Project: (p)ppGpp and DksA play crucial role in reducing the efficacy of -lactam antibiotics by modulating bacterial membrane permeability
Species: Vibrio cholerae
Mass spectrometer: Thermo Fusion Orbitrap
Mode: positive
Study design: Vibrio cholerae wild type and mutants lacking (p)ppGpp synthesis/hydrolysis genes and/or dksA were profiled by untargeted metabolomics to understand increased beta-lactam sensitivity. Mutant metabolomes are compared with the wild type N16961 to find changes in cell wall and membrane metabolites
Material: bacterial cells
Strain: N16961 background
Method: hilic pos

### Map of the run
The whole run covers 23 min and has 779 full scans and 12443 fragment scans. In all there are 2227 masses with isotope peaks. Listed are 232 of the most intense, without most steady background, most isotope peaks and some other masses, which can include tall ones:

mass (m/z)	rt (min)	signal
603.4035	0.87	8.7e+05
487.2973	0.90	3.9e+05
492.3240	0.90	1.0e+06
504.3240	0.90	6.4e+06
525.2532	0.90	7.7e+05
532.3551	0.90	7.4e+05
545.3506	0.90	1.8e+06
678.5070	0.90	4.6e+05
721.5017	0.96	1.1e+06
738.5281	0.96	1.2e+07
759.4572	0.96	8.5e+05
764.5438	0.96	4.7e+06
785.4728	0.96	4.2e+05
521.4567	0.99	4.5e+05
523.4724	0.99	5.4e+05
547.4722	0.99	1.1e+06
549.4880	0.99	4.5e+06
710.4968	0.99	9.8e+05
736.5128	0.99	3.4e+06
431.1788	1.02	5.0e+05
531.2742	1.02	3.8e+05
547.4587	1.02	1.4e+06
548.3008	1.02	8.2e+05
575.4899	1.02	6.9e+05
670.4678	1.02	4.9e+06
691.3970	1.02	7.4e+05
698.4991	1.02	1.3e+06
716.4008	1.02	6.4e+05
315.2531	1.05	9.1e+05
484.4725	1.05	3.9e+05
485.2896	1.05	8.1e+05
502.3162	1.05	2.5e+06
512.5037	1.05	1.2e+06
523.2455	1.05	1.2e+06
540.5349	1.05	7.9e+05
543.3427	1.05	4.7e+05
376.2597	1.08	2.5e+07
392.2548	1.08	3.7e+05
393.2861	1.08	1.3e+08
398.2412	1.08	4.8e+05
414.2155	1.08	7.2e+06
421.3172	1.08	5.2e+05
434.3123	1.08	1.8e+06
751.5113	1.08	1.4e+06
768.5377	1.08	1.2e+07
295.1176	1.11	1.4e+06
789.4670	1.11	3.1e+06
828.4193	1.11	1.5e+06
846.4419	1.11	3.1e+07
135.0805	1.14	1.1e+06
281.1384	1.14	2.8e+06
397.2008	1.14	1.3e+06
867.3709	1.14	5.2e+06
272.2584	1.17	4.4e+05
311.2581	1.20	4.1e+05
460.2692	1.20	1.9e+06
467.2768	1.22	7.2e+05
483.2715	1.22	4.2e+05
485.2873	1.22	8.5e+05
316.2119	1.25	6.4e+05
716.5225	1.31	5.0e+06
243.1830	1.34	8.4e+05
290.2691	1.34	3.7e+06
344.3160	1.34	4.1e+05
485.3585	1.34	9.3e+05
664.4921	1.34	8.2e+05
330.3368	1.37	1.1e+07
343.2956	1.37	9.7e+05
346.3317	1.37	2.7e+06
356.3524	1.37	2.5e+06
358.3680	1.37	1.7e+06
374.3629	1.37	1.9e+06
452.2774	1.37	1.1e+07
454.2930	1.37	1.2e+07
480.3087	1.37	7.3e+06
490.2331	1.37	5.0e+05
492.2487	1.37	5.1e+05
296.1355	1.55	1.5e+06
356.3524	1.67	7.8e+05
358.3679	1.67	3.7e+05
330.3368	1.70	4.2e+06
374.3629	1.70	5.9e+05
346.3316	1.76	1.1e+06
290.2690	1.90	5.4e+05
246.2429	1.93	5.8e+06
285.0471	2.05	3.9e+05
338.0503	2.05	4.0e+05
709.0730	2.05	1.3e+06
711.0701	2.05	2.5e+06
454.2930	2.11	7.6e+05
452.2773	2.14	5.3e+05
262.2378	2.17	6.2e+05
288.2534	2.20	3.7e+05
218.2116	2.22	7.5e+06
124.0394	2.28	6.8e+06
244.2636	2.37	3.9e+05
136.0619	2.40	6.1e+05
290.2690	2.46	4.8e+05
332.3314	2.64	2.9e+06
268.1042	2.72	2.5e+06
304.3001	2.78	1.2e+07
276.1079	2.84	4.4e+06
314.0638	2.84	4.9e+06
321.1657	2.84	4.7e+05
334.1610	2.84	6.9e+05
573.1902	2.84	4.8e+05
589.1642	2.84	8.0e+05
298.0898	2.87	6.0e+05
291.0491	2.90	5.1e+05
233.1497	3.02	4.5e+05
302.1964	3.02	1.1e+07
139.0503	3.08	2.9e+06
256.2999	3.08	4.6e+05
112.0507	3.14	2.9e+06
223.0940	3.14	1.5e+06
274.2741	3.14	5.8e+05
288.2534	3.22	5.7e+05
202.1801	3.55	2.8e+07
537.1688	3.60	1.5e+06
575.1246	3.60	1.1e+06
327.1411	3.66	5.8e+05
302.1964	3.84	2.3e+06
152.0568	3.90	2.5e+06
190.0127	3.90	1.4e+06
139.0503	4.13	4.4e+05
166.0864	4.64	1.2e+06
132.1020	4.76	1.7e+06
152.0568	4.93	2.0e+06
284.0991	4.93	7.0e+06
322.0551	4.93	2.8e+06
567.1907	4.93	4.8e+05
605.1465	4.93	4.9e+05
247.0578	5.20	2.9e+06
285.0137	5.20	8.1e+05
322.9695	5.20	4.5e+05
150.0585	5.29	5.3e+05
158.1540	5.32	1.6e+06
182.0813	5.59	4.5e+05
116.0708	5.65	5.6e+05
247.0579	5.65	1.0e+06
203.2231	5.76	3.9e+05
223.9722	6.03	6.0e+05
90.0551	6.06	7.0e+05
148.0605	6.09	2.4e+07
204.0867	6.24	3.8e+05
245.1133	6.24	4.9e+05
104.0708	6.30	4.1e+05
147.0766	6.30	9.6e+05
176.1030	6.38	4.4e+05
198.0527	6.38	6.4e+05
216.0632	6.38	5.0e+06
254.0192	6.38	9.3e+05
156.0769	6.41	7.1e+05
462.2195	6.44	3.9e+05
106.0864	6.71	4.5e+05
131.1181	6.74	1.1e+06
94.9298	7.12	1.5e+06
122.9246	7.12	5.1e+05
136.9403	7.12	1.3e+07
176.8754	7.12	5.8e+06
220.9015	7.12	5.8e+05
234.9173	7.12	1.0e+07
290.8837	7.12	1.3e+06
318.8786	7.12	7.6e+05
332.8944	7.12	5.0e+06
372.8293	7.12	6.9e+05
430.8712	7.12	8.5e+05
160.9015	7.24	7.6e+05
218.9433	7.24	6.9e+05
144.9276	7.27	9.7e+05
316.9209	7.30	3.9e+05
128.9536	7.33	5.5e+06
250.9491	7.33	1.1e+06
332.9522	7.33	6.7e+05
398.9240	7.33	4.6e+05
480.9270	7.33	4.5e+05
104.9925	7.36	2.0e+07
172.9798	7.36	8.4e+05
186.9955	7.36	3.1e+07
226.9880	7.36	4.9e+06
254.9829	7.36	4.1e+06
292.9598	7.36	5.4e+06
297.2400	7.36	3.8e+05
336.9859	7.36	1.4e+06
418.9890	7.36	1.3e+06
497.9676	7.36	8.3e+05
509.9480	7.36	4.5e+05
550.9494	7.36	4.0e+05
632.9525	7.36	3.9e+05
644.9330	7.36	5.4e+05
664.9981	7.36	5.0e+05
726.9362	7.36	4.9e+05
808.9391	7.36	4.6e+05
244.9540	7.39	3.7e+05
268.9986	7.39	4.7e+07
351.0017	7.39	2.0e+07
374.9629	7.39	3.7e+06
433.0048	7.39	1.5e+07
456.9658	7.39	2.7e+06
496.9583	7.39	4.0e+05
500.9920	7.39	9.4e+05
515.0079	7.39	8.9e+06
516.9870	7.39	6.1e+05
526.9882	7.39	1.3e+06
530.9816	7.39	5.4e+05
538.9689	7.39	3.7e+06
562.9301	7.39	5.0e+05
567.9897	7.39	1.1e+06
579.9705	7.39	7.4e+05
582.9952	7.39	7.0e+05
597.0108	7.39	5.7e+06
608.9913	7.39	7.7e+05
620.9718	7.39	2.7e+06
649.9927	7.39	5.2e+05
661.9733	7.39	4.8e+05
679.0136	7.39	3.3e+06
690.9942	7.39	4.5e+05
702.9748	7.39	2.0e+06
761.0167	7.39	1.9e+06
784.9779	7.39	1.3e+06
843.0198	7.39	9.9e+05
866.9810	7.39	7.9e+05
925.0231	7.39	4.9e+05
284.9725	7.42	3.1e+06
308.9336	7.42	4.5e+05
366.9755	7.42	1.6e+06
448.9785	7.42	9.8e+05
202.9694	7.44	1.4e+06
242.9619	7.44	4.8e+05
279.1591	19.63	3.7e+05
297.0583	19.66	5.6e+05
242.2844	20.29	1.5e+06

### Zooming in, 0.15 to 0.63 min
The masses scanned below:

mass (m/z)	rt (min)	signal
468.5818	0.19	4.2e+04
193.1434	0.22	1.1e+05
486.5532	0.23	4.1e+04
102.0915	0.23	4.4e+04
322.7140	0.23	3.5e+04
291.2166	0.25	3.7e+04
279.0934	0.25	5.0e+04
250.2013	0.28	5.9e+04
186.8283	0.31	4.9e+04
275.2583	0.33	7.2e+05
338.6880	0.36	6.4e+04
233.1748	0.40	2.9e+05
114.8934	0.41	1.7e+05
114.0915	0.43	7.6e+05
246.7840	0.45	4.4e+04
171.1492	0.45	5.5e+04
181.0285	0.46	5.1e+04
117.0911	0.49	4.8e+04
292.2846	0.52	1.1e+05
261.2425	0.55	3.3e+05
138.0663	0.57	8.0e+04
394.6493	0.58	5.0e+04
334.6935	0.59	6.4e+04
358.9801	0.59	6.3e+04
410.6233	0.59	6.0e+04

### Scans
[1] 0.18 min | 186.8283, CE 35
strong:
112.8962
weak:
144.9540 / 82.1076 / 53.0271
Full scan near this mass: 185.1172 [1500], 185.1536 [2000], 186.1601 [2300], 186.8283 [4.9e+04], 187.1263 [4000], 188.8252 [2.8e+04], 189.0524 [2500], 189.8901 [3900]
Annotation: Reads as inorganic or metal-containing ion.

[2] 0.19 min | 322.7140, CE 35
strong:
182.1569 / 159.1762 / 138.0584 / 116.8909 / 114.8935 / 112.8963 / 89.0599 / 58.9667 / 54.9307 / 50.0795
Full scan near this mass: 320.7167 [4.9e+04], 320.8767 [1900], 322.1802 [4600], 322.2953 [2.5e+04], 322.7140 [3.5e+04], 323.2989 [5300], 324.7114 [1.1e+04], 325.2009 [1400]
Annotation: Reads as inorganic or metal-containing ion.

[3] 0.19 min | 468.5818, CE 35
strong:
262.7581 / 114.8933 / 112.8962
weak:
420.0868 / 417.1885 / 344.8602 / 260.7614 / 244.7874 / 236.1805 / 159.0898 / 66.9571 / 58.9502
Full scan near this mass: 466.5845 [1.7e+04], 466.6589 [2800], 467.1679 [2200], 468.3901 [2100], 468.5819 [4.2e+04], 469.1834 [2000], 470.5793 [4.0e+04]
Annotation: Reads as inorganic or metal-containing ion.

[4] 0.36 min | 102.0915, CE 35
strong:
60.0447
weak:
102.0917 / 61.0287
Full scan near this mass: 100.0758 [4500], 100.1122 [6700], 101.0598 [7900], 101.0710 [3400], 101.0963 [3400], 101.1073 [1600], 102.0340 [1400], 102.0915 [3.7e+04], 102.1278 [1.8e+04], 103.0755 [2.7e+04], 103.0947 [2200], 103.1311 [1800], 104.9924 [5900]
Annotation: Ion formula C5H12NO+; adduct and structure open.
Peak formulas, by exact mass: 102.0917 = precursor; 60.0447 = C2H6NO+ (C3H6 lost)

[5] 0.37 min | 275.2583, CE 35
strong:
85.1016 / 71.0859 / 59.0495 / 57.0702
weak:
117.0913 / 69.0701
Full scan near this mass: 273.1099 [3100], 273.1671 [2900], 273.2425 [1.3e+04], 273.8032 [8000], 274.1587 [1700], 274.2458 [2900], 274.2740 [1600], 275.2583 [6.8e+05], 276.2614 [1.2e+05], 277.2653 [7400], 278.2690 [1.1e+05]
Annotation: C16H35O3+; most likely C16H34O3 as [M+H]+. No structure assigned.
Peak formulas, by exact mass: 117.0913 = C6H13O2+; 85.1016 = C6H13+; 71.0859 = C5H11+; 69.0701 = C5H9+; 59.0495 = C3H7O+; 57.0702 = C4H9+
Chance of each structure for C16H34O3 [M+H]+: 1-(1-decoxypropan-2-yloxy)propan-2-ol, CCCCCCCCCCOCC(C)OCC(C)O (11%); CC(C)CCCC(C)CCOCC(C)OCC(C)O (in silico) (8%); something else (81%)

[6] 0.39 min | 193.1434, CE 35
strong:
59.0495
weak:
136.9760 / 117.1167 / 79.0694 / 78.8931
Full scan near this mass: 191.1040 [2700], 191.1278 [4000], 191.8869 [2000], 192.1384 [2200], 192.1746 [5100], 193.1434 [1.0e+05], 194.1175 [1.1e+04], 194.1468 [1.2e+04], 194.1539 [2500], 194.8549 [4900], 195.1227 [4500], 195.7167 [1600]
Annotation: Ion formula C9H21O4+; adduct and structure open.
Peak formulas, by exact mass: 59.0495 = C3H7O+

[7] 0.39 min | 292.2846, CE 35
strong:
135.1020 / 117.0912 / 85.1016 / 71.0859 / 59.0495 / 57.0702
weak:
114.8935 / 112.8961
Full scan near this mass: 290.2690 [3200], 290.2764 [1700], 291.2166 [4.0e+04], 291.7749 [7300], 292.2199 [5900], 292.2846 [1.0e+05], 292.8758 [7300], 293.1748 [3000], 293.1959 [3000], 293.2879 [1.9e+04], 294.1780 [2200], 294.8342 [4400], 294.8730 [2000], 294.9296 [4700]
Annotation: C16H38NO3+; most likely C16H34O3 as [M+NH4]+. No structure assigned.
Peak formulas, by exact mass: 135.1020 = C6H15O3+; 117.0912 = C6H13O2+; 85.1016 = C6H13+; 71.0859 = C5H11+; 59.0495 = C3H7O+; 57.0702 = C4H9+

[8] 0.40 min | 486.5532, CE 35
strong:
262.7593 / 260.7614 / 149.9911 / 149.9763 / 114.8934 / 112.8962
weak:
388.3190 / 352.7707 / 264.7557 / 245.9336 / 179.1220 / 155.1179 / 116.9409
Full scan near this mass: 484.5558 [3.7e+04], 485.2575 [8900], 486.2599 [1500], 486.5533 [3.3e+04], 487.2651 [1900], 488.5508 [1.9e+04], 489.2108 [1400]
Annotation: Reads as inorganic or metal-containing ion.

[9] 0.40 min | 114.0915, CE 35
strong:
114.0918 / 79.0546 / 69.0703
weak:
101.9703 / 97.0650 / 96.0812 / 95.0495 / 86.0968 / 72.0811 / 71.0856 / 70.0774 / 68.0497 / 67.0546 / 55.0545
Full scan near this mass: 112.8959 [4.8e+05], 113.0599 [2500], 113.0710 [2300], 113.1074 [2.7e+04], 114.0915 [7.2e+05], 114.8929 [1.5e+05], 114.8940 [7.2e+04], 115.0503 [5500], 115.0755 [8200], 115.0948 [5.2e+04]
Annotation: Ion formula C6H12NO+; adduct and structure open.
Peak formulas, by exact mass: 114.0918 = precursor; 97.0650 = C6H9O+ (NH3 lost); 96.0812 = C6H10N+ (H2O lost); 86.0968 = C5H12N+ (CO lost); 79.0546 = C6H7+ (H2O + NH3 lost); 72.0811 = C4H10N+ (C2H2O lost); 71.0856 = C5H11+ (HNCO lost); 69.0703 = C5H9+ (CH3NO lost); 68.0497 = C4H6N+ (C2H6O lost); 67.0546 = C5H7+ (CH5NO lost); 55.0545 = C4H7+ (C2H5NO lost)

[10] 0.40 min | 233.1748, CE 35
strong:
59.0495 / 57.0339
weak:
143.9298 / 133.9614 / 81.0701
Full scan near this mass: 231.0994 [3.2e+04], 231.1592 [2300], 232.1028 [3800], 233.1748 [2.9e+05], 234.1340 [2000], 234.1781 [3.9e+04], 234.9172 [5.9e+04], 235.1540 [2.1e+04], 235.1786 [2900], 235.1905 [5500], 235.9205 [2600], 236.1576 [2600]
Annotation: Ion formula C12H25O4+; adduct and structure open.
Peak formulas, by exact mass: 81.0701 = C6H9+; 59.0495 = C3H7O+; 57.0339 = C3H5O+
Chance of each structure: C=CCOCC(C)OCC(C)OCC(C)O as [M+H]+ (5%); Tetrapropylene glycol, CC(O)COC(C)COC(C)COC(C)CO as [M+H-H2O]+ (5%); something else (90%)

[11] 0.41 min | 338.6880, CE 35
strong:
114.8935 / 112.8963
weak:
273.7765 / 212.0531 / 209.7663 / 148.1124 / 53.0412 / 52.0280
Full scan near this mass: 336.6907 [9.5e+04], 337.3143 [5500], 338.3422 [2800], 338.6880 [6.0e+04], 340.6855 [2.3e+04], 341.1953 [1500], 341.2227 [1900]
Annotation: Reads as inorganic or metal-containing ion. A better scan would help confirm this.

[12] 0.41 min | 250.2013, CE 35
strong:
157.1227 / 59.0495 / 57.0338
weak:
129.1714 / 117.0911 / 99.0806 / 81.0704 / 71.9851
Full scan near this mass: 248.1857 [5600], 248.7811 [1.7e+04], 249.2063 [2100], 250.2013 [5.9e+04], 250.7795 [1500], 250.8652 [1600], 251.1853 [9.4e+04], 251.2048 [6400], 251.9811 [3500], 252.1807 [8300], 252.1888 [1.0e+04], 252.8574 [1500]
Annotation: Best ion formula, uncertain: C12H28NO4+.
Peak formulas, by exact mass: 157.1227 = C9H17O2+; 117.0911 = C6H13O2+; 99.0806 = C6H11O+; 81.0704 = C6H9+; 59.0495 = C3H7O+; 57.0338 = C3H5O+

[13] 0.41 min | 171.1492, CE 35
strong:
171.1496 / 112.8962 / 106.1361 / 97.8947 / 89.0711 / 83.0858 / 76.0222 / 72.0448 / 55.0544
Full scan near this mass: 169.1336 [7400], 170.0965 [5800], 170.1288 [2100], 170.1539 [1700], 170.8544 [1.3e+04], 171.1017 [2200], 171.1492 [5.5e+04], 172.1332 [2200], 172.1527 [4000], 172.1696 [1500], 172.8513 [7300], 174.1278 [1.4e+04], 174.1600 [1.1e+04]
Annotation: Tentatively 3-Cyclohexyl-1,1-dimethylurea, CN(C)C(=O)NC1CCCCC1 (C9H18N2O, [M+H]+).
Peak formulas, by exact mass: 171.1496 = precursor; 89.0711 = C3H9N2O+ (C6H10 lost); 83.0858 = C6H11+ (C3H8N2O lost); 72.0448 = C3H6NO+ (C6H13N lost); 55.0544 = C4H7+
Chance of each structure for C9H18N2O [M+H]+: 3-Cyclohexyl-1,1-dimethylurea, CN(C)C(=O)NC1CCCCC1 (59%); N,N,4,4,6-pentamethyl-5,6-dihydro-1,3-oxazin-2-amine, CC1CC(C)(C)N=C(N(C)C)O1 (5%); something else (36%)

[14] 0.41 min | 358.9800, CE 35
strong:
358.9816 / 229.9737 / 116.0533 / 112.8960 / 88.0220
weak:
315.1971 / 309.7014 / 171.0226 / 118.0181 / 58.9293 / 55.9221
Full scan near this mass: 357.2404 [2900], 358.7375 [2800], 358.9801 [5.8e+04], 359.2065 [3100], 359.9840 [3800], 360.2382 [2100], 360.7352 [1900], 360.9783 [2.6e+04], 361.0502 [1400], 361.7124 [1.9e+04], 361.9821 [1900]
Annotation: Probably not a sample metabolite as such: aluminium adduct ion, AlC15H8O7S+.

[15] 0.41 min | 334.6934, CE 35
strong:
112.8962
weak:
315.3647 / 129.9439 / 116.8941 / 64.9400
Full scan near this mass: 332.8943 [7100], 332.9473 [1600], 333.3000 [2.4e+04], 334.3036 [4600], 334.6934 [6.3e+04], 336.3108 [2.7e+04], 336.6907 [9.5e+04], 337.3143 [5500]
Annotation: Reads as inorganic or metal-containing ion.

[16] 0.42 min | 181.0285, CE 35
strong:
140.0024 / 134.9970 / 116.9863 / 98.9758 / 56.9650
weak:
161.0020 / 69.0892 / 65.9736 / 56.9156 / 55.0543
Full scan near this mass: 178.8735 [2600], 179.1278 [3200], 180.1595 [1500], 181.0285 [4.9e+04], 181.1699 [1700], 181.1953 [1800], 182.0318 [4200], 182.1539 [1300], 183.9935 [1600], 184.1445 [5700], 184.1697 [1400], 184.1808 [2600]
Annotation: Reads as inorganic or metal-containing ion.

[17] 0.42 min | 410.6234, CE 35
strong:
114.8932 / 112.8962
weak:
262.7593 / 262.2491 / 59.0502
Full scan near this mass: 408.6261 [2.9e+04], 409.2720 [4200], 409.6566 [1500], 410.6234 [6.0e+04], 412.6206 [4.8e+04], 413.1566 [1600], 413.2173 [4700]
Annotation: Reads as inorganic or metal-containing ion. A better scan would help confirm this.

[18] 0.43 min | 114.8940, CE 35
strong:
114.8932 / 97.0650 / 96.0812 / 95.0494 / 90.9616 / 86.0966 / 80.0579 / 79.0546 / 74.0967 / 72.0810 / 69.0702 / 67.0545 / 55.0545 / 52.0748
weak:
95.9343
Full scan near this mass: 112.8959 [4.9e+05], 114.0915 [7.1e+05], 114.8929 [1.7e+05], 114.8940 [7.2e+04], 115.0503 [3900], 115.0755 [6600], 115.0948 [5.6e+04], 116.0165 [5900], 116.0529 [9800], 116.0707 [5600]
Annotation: No formula scored well. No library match.

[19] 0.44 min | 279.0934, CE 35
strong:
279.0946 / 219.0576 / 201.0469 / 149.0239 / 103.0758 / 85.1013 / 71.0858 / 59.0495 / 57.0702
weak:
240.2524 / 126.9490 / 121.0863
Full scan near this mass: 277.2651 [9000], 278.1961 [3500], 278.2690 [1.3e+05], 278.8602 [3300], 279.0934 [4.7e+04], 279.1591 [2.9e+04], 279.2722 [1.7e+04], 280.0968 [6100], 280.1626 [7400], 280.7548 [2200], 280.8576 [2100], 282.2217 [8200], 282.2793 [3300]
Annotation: Best ion formula, uncertain: C18H16OP+. The spectrum may be mixed.

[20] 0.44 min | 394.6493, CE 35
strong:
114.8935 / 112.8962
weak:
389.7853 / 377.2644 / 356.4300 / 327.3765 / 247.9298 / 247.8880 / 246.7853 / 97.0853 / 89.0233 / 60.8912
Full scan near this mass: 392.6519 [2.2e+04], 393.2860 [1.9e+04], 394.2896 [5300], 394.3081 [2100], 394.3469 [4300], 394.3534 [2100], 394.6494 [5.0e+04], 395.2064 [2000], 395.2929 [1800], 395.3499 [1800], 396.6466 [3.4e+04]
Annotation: Reads as inorganic or metal-containing ion.

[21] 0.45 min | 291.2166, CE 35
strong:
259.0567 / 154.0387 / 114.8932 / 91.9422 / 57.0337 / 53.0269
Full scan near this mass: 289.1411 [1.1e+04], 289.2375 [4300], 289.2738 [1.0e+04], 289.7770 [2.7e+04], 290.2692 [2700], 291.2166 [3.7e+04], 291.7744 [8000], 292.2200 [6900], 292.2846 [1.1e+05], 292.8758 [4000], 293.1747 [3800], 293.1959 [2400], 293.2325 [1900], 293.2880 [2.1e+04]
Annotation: Best ion formula, uncertain: C15H31O5+. Much of the strong signal is not assigned to this ion.

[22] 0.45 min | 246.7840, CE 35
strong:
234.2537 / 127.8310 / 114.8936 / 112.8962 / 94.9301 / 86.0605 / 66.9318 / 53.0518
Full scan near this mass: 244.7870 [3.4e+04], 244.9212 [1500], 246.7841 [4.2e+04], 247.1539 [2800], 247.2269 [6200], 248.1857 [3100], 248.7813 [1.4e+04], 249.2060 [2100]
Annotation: Reads as inorganic or metal-containing ion. A better scan would help confirm this.

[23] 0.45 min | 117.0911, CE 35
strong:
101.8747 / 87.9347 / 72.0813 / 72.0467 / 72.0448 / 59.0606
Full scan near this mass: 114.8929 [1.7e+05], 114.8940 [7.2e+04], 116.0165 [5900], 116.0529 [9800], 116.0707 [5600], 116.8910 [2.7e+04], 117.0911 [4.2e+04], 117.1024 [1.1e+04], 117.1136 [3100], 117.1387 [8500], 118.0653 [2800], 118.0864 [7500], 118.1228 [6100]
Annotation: Best ion formula, uncertain: C6H13O2+. Possibly formed in the source. Much of the strong signal is not assigned to this ion. The spectrum may be mixed.

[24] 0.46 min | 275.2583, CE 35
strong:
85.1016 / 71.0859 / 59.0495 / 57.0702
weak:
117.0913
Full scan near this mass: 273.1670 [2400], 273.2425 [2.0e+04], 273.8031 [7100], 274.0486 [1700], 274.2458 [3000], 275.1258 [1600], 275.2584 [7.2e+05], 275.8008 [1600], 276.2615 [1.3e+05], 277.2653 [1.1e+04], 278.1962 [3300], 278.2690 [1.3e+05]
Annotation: C16H35O3+; most likely C16H34O3 as [M+H]+. No structure assigned.
Peak formulas, by exact mass: 117.0913 = C6H13O2+; 85.1016 = C6H13+; 71.0859 = C5H11+; 59.0495 = C3H7O+; 57.0702 = C4H9+
Chance of each structure for C16H34O3 [M+H]+: 1-(1-decoxypropan-2-yloxy)propan-2-ol, CCCCCCCCCCOCC(C)OCC(C)O (11%); CC(C)CCCC(C)CCOCC(C)OCC(C)O (in silico) (8%); something else (81%)

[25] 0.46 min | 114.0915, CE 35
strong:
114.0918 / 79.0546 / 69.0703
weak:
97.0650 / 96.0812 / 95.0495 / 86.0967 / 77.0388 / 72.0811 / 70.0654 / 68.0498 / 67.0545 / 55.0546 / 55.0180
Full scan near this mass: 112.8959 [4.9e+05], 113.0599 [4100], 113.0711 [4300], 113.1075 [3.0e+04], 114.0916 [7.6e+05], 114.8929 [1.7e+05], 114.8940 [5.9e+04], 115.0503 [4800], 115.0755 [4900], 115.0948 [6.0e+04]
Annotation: Ion formula C6H12NO+; adduct and structure open.
Peak formulas, by exact mass: 114.0918 = precursor; 97.0650 = C6H9O+ (NH3 lost); 96.0812 = C6H10N+ (H2O lost); 86.0967 = C5H12N+ (CO lost); 79.0546 = C6H7+ (H2O + NH3 lost); 72.0811 = C4H10N+ (C2H2O lost); 70.0654 = C4H8N+ (C2H4O lost); 69.0703 = C5H9+ (CH3NO lost); 68.0498 = C4H6N+ (C2H6O lost); 67.0545 = C5H7+ (CH5NO lost); 55.0546 = C4H7+ (C2H5NO lost); 55.0180 = C3H3O+ (C3H9N lost)

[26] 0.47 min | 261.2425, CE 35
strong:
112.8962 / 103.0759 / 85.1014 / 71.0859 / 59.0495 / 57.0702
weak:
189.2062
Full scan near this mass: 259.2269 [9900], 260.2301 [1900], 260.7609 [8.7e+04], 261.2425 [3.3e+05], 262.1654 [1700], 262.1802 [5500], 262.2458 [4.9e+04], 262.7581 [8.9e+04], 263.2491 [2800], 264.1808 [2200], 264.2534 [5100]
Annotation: C15H33O3+; most likely C15H32O3 as [M+H]+. No structure assigned. Likely class: Organooxygen compounds.
Peak formulas, by exact mass: 103.0759 = C5H11O2+; 85.1014 = C6H13+; 71.0859 = C5H11+; 59.0495 = C3H7O+; 57.0702 = C4H9+
Chance of each structure for C15H32O3 [M+H]+: 1-[2-(2-methoxyethoxy)ethoxy]decane, CCCCCCCCCCOCCOCCOC (45%); something else (55%)

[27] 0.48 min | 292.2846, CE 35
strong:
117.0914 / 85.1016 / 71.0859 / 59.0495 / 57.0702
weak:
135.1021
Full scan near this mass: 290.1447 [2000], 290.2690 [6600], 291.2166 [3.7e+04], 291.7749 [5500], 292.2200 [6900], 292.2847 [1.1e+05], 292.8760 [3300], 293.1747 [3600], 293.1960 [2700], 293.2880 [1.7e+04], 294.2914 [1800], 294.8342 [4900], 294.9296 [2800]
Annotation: C16H38NO3+; most likely C16H34O3 as [M+NH4]+. No structure assigned.
Peak formulas, by exact mass: 135.1021 = C6H15O3+; 117.0914 = C6H13O2+; 85.1016 = C6H13+; 71.0859 = C5H11+; 59.0495 = C3H7O+; 57.0702 = C4H9+

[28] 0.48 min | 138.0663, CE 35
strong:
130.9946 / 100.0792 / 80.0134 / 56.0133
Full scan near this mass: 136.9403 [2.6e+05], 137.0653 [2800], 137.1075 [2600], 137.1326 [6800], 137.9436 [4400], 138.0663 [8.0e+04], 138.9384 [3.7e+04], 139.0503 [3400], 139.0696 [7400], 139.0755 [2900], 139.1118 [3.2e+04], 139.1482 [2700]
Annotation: Ion formula C6H8N3O+; adduct and structure open.
Peak formulas, by exact mass: 80.0134 = C4H2NO+ (C2H6N2 lost); 56.0133 = C2H2NO+ (C4H6N2 lost)
Chance of each structure for C6H7N3O [M+H]+: (4,6-diamino-1H-pyridin-2-ylidene)methanone, NC1=CC(=C=O)NC(N)=C1 (7%); (2-amino-4-methyl-1H-pyrimidin-6-ylidene)methanone, CC1=CC(=C=O)NC(N)=N1 (3%); something else (90%)

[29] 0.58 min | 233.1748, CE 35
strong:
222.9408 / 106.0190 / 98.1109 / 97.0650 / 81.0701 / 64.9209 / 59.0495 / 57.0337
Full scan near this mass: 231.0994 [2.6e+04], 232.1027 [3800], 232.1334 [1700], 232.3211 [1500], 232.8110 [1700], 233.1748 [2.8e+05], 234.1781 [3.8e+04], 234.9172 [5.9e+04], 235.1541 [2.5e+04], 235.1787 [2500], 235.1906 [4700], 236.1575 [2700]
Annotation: Ion formula C12H25O4+; adduct and structure open.
Peak formulas, by exact mass: 97.0650 = C6H9O+; 81.0701 = C6H9+; 59.0495 = C3H7O+; 57.0337 = C3H5O+
Chance of each structure: C=CCOCC(C)OCC(C)OCC(C)O as [M+H]+ (5%); Tetrapropylene glycol, CC(O)COC(C)COC(C)COC(C)CO as [M+H-H2O]+ (5%); something else (90%)

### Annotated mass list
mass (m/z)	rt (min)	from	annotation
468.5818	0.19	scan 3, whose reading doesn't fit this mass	unassigned
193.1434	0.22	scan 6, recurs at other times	C9H21O4+ (perhaps background, or a peak's tail)
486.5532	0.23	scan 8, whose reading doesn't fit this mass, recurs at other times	unassigned (perhaps background, or a peak's tail)
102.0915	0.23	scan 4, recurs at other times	C5H12NO+ (perhaps background, or a peak's tail)
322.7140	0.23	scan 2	probably an inorganic or metal-containing ion
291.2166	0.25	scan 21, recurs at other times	tentatively C15H31O5+ (the spectrum may be mixed) (perhaps background, or a peak's tail)
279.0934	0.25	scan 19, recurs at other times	tentatively C18H16OP+ (the spectrum may be mixed) (perhaps background, or a peak's tail)
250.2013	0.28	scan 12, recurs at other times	tentatively C12H28NO4+ (perhaps background, or a peak's tail)
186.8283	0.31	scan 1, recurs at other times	probably an inorganic or metal-containing ion (perhaps background, or a peak's tail)
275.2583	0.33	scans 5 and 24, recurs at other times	probably C16H34O3 [M+H]+ (perhaps background, or a peak's tail)
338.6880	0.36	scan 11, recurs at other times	probably an inorganic or metal-containing ion (perhaps background, or a peak's tail)
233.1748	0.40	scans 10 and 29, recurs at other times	C12H25O4+ (perhaps background, or a peak's tail)
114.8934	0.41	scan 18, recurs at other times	unassigned (perhaps background, or a peak's tail)
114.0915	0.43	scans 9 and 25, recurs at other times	C6H12NO+ (perhaps background, or a peak's tail)
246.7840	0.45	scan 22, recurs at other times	probably an inorganic or metal-containing ion (perhaps background, or a peak's tail)
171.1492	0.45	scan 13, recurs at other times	tentatively 3-Cyclohexyl-1,1-dimethylurea, C9H18N2O [M+H]+ (perhaps background, or a peak's tail)
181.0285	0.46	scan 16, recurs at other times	probably an inorganic or metal-containing ion (perhaps background, or a peak's tail)
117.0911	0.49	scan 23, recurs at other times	tentatively C6H13O2+ (the spectrum may be mixed) (perhaps background, or a peak's tail)
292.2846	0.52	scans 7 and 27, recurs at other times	probably C16H34O3 [M+NH4]+ (perhaps background, or a peak's tail)
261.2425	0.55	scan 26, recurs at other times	probably C15H32O3 [M+H]+ (perhaps background, or a peak's tail)
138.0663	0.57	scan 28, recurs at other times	C6H8N3O+ (perhaps background, or a peak's tail)
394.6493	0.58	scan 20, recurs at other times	probably an inorganic or metal-containing ion (perhaps background, or a peak's tail)
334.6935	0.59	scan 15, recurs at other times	probably an inorganic or metal-containing ion (perhaps background, or a peak's tail)
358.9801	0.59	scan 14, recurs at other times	probably an aluminium adduct ion (perhaps background, or a peak's tail)
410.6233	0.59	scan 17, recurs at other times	probably an inorganic or metal-containing ion (perhaps background, or a peak's tail)